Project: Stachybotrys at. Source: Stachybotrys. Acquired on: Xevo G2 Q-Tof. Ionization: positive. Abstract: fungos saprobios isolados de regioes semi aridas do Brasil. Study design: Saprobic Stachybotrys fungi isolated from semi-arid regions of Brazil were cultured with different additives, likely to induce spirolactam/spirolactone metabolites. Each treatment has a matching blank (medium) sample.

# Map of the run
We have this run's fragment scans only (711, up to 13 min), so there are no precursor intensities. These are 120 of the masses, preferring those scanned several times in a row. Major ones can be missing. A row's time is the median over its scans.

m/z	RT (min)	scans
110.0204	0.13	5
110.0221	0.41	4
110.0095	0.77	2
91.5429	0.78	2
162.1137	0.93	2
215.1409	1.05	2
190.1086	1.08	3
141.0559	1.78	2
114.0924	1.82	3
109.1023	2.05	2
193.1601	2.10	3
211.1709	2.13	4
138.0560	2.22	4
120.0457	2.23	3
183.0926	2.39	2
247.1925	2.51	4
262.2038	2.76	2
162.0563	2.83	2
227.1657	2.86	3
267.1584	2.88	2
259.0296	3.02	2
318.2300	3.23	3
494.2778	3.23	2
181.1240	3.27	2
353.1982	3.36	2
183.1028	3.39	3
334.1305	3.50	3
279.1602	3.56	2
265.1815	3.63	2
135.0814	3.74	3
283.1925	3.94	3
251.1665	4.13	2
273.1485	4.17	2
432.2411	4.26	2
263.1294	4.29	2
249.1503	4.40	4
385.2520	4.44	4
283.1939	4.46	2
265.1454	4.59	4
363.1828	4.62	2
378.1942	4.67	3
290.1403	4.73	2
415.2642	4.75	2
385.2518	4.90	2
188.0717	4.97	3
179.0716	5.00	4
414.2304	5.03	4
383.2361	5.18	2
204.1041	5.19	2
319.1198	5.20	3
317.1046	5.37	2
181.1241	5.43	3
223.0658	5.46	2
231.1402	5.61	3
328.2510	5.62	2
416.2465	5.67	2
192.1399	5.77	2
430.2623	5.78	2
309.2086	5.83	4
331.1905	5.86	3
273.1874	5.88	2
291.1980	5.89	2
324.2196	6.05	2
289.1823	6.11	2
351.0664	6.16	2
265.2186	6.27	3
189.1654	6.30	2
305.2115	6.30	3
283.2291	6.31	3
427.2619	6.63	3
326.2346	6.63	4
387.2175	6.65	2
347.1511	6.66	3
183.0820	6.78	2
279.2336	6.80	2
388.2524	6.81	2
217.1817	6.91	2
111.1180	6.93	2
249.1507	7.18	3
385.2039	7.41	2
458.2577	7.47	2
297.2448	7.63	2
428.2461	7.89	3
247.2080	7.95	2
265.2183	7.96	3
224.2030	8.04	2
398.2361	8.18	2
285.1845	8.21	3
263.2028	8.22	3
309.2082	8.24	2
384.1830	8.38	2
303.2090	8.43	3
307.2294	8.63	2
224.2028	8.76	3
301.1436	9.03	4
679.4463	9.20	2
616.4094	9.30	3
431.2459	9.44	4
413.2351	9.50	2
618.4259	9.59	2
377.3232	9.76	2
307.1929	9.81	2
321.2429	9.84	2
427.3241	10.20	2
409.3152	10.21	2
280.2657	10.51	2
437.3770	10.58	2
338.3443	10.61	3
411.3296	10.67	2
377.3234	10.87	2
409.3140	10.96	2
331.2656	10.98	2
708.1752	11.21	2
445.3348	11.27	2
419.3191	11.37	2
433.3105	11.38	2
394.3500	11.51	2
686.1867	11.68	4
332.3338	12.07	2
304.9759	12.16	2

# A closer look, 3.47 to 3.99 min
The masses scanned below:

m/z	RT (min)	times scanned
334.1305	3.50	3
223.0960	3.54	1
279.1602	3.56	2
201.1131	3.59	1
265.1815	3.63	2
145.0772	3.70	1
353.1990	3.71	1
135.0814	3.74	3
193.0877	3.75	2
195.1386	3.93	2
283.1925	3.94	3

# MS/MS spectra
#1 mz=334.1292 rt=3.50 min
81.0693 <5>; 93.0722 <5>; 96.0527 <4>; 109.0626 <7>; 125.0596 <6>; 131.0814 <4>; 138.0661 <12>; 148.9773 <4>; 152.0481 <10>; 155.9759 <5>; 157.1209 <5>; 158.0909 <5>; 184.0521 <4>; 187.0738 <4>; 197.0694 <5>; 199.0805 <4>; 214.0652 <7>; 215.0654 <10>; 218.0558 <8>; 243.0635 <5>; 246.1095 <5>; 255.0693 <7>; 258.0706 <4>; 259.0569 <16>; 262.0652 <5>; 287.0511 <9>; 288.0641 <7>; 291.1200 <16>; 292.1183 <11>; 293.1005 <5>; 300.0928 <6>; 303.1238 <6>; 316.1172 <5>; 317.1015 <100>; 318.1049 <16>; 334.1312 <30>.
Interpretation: Losses from the precursor: HNCO to 291.1200. Tentative formulas, best first: C17H20NO6+, score 0.81. Under C17H20NO6+: peaks explained: 317.1015 C17H17O6+, 316.1172 C17H18NO5+, 293.1005 C15H17O6+, 292.1183 C15H18NO5+, 291.1200 C16H19O5+, 243.0635 C14H11O4+, 187.0738 C12H11O2+, 152.0481 C11H6N+, 125.0596 C7H9O2+, 81.0693 C6H9+. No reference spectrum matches.

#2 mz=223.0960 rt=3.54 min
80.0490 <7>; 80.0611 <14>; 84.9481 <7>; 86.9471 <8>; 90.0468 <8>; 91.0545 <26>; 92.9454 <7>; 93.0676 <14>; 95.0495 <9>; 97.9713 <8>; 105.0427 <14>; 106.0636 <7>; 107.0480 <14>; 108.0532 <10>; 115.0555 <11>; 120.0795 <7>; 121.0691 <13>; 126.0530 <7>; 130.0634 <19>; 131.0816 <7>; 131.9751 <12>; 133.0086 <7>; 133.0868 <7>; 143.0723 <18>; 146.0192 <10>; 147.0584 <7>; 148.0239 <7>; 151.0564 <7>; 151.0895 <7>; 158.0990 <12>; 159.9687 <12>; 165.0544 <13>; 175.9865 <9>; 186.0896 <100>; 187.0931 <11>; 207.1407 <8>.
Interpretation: Ion formula probably C10H16NaO4+. Another ion of the same compound would help confirm this.

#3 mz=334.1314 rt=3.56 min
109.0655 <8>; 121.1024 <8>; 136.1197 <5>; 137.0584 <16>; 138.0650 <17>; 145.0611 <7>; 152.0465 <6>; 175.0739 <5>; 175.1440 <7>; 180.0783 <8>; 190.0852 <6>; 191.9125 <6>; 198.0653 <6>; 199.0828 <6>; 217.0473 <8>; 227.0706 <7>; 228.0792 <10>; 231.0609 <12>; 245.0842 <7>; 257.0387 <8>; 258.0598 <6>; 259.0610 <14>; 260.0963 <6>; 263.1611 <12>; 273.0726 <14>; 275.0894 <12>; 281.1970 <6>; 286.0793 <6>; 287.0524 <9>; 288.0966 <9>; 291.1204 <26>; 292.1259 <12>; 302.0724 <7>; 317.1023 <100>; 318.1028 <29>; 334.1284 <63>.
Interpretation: Ion formula probably C17H20NO6+. Estimated probability 0.66.
Assigned peaks: 334.1284 C17H20NO6+ precursor; 317.1023 C17H17O6+ (NH3 lost); 291.1204 C16H19O5+ (HNCO lost); 275.0894 C15H15O5+ (C2H5NO lost); 259.0610 C14H11O5+ (C3H9NO lost); 227.0706 C14H11O3+; 190.0852 C11H12NO2+; 175.0739 C11H11O2+; 137.0584 C8H9O2+; 109.0655 C7H9O+

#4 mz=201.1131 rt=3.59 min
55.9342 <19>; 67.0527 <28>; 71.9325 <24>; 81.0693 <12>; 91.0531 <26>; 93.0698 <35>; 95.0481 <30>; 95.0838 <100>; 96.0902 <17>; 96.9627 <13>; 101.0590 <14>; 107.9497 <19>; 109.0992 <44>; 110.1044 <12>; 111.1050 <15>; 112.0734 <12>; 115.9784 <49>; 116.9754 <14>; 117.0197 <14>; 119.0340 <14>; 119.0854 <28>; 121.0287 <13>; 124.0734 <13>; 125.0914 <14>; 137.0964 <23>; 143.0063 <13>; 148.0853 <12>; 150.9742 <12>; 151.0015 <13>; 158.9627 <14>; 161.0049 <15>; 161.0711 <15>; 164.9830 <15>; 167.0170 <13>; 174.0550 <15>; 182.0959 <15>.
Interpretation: C10H17O4+; most likely C10H16O4 as [M+H]+. No structure assigned. Some main peaks are unassigned, so the spectrum may be mixed.

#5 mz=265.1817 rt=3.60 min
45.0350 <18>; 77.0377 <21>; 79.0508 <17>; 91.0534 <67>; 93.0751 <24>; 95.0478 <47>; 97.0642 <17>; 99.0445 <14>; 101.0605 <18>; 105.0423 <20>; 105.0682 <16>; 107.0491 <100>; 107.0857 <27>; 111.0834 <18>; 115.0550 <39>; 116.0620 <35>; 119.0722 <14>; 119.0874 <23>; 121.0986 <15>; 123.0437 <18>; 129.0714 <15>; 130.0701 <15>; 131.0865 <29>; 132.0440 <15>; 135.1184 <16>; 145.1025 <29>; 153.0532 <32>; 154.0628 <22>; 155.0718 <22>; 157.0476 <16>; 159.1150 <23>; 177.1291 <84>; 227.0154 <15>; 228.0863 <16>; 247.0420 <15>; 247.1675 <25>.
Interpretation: The ion is C16H25O3+.

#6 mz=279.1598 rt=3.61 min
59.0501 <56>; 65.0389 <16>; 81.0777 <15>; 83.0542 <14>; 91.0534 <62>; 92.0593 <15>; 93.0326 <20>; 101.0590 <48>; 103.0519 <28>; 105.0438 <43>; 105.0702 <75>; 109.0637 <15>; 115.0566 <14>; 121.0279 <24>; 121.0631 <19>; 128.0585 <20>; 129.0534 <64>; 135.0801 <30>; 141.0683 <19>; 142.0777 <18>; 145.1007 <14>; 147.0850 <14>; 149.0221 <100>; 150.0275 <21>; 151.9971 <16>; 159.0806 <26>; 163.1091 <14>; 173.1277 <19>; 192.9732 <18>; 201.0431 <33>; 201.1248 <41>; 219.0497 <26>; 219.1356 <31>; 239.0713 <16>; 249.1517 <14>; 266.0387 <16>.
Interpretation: Ion formula probably C16H23O4+. This scan alone may not settle the call. Estimated probability 0.79.
Assigned peaks: 159.0806 C11H11O+; 149.0221 C8H5O3+; 145.1007 C11H13+; 142.0777 C11H10+•; 135.0801 C9H11O+; 129.0534 C6H9O3+; 121.0279 C7H5O2+; 109.0637 C7H9O+; 105.0702 C8H9+; 101.0590 C5H9O2+; 93.0326 C6H5O+; 91.0534 C7H7+; 65.0389 C5H5+; 59.0501 C3H7O+

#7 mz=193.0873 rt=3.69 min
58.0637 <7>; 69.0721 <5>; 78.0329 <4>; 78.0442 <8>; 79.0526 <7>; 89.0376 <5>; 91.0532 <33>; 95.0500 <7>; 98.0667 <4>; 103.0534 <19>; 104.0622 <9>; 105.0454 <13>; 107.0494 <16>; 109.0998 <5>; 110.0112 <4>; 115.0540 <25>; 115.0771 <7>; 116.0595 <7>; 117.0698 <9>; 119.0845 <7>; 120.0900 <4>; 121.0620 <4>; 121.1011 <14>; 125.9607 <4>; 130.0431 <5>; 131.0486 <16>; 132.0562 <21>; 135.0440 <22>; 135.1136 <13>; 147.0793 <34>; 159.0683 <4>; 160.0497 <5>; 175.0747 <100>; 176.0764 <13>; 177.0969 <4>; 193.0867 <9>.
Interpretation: C11H13O3+; most likely C11H12O3 as [M+H]+. No structure assigned. Estimated probability 0.92.
Assigned peaks: 193.0867 C11H13O3+ precursor; 175.0747 C11H11O2+ (H2O lost); 147.0793 C10H11O+ (CH2O2 lost); 135.0440 C8H7O2+ (C3H6O lost); 132.0562 C9H8O+•; 131.0486 C9H7O+ (C2H6O2 lost); 121.1011 C9H13+ (C2O3 lost); 119.0845 C9H11+ (C2H2O3 lost); 117.0698 C9H9+ (C2H4O3 lost); 115.0540 C9H7+ (C2H6O3 lost); 109.0998 C8H13+ (C3O3 lost); 107.0494 C7H7O+ (C4H6O2 lost); 103.0534 C8H7+ (C3H6O3 lost); 95.0500 C6H7O+ (C5H6O2 lost); 91.0532 C7H7+; 89.0376 C7H5+

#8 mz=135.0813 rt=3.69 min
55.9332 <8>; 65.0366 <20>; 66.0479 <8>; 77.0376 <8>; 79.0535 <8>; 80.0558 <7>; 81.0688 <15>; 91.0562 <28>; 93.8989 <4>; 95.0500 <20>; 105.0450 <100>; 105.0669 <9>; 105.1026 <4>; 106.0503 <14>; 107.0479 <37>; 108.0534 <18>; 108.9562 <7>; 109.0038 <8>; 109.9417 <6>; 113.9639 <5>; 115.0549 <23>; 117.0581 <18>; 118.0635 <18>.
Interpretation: C9H11O+; most likely C9H10O as [M+H]+. No structure assigned. Some main peaks are unassigned, so the spectrum may be mixed.

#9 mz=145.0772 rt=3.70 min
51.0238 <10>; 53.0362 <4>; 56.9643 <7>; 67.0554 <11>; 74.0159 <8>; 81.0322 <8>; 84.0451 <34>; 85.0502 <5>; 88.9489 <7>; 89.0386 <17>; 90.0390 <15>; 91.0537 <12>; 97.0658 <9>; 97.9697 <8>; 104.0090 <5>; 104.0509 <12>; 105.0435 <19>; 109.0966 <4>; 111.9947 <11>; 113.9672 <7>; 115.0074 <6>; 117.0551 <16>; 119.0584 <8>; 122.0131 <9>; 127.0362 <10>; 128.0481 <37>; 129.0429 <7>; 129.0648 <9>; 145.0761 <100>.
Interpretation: The ion is C9H9N2+.

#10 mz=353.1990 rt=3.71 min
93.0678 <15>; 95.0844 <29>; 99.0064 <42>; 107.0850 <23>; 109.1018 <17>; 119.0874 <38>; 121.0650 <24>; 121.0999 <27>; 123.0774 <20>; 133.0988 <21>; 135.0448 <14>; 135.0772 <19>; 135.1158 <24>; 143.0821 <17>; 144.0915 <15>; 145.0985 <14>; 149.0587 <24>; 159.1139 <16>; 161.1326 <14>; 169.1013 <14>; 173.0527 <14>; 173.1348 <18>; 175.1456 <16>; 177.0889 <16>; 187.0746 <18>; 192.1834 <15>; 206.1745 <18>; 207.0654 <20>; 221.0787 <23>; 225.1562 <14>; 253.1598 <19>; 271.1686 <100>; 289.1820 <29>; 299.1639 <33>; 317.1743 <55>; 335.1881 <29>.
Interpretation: C19H29O6+; most likely C19H28O6 as [M+H]+. No structure assigned. Estimated probability 0.82.
Assigned peaks: 317.1743 C19H25O4+ (2 H2O lost); 299.1639 C19H23O3+ (3 H2O lost); 271.1686 C18H23O2+; 253.1598 C18H21O+; 207.0654 C11H11O4+; 187.0746 C12H11O2+; 169.1013 C13H13+; 161.1326 C12H17+; 149.0587 C9H9O2+; 135.1158 C10H15+; 135.0448 C8H7O2+; 121.0999 C9H13+; 121.0650 C8H9O+; 109.1018 C8H13+; 107.0850 C8H11+; 99.0064 C4H3O3+; 95.0844 C7H11+

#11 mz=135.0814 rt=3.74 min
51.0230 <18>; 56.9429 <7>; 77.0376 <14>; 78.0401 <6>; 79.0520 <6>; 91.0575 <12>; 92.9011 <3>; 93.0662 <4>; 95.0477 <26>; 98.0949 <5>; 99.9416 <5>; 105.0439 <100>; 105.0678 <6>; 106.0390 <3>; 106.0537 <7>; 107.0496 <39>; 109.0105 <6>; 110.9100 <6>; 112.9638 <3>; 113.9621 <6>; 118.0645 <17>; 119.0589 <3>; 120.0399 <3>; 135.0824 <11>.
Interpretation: The ion is C9H11O+. This scan alone may not settle the call. Some main peaks are unassigned, so the spectrum may be mixed.

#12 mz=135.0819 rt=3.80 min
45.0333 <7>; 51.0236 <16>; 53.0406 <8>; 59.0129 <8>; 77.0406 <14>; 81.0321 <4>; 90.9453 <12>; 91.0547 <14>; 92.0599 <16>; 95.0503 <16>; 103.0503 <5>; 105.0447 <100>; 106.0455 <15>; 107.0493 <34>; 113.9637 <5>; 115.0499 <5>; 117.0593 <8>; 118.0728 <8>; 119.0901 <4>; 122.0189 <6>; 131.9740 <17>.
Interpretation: C9H11O+; most likely C9H10O as [M+H]+. No structure assigned. Some main peaks are unassigned, so the spectrum may be mixed.

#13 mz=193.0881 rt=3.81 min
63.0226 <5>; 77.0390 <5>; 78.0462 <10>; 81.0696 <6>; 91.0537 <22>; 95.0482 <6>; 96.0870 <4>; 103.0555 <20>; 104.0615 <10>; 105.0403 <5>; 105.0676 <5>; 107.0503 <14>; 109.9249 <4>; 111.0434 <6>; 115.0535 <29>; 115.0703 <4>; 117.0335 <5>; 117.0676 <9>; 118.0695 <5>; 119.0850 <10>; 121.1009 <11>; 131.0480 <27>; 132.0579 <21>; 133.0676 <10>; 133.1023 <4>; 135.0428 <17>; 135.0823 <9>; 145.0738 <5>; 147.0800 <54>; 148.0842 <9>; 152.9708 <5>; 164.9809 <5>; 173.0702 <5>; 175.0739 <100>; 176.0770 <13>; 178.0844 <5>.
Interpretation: C11H13O3+; most likely C11H12O3 as [M+H]+. No structure assigned. Estimated probability 0.94.
Assigned peaks: 175.0739 C11H11O2+ (H2O lost); 147.0800 C10H11O+ (CH2O2 lost); 135.0428 C8H7O2+ (C3H6O lost); 131.0480 C9H7O+ (C2H6O2 lost); 121.1009 C9H13+ (C2O3 lost); 119.0850 C9H11+ (C2H2O3 lost); 117.0335 C8H5O+ (C3H8O2 lost); 115.0535 C9H7+ (C2H6O3 lost); 111.0434 C6H7O2+ (C5H6O lost); 95.0482 C6H7O+ (C5H6O2 lost); 91.0537 C7H7+; 81.0696 C6H9+; 78.0462 C6H6+•; 77.0390 C6H5+; 63.0226 C5H3+

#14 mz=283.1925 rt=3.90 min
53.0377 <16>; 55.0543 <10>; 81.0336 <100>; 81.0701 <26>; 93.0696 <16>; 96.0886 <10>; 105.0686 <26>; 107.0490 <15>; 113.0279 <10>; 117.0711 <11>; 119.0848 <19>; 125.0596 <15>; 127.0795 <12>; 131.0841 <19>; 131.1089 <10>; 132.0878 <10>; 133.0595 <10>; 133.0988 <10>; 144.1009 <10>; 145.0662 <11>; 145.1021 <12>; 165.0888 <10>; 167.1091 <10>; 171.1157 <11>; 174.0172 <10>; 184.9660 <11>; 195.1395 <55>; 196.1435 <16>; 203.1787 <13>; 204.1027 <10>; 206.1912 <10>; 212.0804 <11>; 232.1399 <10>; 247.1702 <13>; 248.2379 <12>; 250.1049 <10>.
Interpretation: Ion formula probably C16H27O4+. Estimated probability 0.88.
Assigned peaks: 247.1702 C16H23O2+ (2 H2O lost); 203.1787 C15H23+ (CH4O4 lost); 171.1157 C13H15+; 125.0596 C7H9O2+; 119.0848 C9H11+; 107.0490 C7H7O+; 105.0686 C8H9+; 93.0696 C7H9+; 81.0701 C6H9+; 81.0336 C5H5O+; 55.0543 C4H7+; 53.0377 C4H5+

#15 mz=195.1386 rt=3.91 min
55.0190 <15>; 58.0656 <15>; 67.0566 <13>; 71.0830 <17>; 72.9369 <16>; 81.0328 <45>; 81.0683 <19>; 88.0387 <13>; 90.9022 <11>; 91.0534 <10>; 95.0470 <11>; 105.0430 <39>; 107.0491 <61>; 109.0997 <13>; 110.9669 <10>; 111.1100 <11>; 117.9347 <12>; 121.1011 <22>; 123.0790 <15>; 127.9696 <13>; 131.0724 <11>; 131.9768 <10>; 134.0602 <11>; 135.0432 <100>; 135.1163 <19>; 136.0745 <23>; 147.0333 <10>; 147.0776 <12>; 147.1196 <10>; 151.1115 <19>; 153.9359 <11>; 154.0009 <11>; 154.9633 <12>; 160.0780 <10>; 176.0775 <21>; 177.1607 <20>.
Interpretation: The ion is C12H19O2+. This scan alone may not settle the call. Some main peaks are unassigned, so the spectrum may be mixed.

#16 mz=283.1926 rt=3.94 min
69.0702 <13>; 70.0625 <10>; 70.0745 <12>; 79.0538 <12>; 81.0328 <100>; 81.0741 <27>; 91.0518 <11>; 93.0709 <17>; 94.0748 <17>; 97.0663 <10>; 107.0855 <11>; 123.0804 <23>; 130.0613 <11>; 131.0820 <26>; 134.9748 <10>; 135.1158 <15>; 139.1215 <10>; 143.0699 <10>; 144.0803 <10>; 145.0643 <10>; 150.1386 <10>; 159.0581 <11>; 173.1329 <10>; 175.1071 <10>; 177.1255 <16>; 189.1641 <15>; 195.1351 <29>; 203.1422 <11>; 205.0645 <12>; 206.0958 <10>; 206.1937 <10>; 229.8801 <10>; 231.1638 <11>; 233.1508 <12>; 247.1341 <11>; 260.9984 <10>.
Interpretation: Ion formula probably C16H27O4+.

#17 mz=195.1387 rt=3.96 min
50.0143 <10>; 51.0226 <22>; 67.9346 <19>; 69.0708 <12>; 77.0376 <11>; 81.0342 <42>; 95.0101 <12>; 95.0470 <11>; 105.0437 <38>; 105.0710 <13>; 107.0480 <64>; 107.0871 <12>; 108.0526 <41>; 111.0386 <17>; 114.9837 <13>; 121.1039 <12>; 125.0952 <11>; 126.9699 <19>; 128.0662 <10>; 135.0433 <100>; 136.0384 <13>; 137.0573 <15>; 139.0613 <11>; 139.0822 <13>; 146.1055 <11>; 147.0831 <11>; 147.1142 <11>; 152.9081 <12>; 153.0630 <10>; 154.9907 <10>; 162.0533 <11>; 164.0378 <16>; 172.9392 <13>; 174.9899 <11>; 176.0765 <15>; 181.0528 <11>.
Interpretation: Ion formula probably C12H19O2+. Some main peaks are unassigned, so the spectrum may be mixed.

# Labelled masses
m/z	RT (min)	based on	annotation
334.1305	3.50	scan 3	tentatively C17H20NO6+
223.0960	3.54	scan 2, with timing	probably [M+Na]+ of the molecule that gives 201.1131 (C10H16O4)
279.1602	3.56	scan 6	tentatively C16H23O4+
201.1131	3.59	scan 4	probably C10H16O4 [M+H]+ (the spectrum may be mixed)
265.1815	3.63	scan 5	probably C16H25O3+
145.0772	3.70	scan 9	probably C9H9N2+
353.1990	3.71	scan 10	probably C19H28O6 [M+H]+
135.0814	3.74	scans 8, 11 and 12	probably C9H10O [M+H]+ (the spectrum may be mixed)
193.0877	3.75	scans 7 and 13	probably C11H12O3 [M+H]+
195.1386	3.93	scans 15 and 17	probably C12H19O2+ (the spectrum may be mixed)
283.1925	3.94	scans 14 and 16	tentatively C16H27O4+

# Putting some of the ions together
- At 3.59 min, 2 masses probably come from one molecule, C10H16O4: 201.1131 [M+H]+ and 223.0960 [M+Na]+.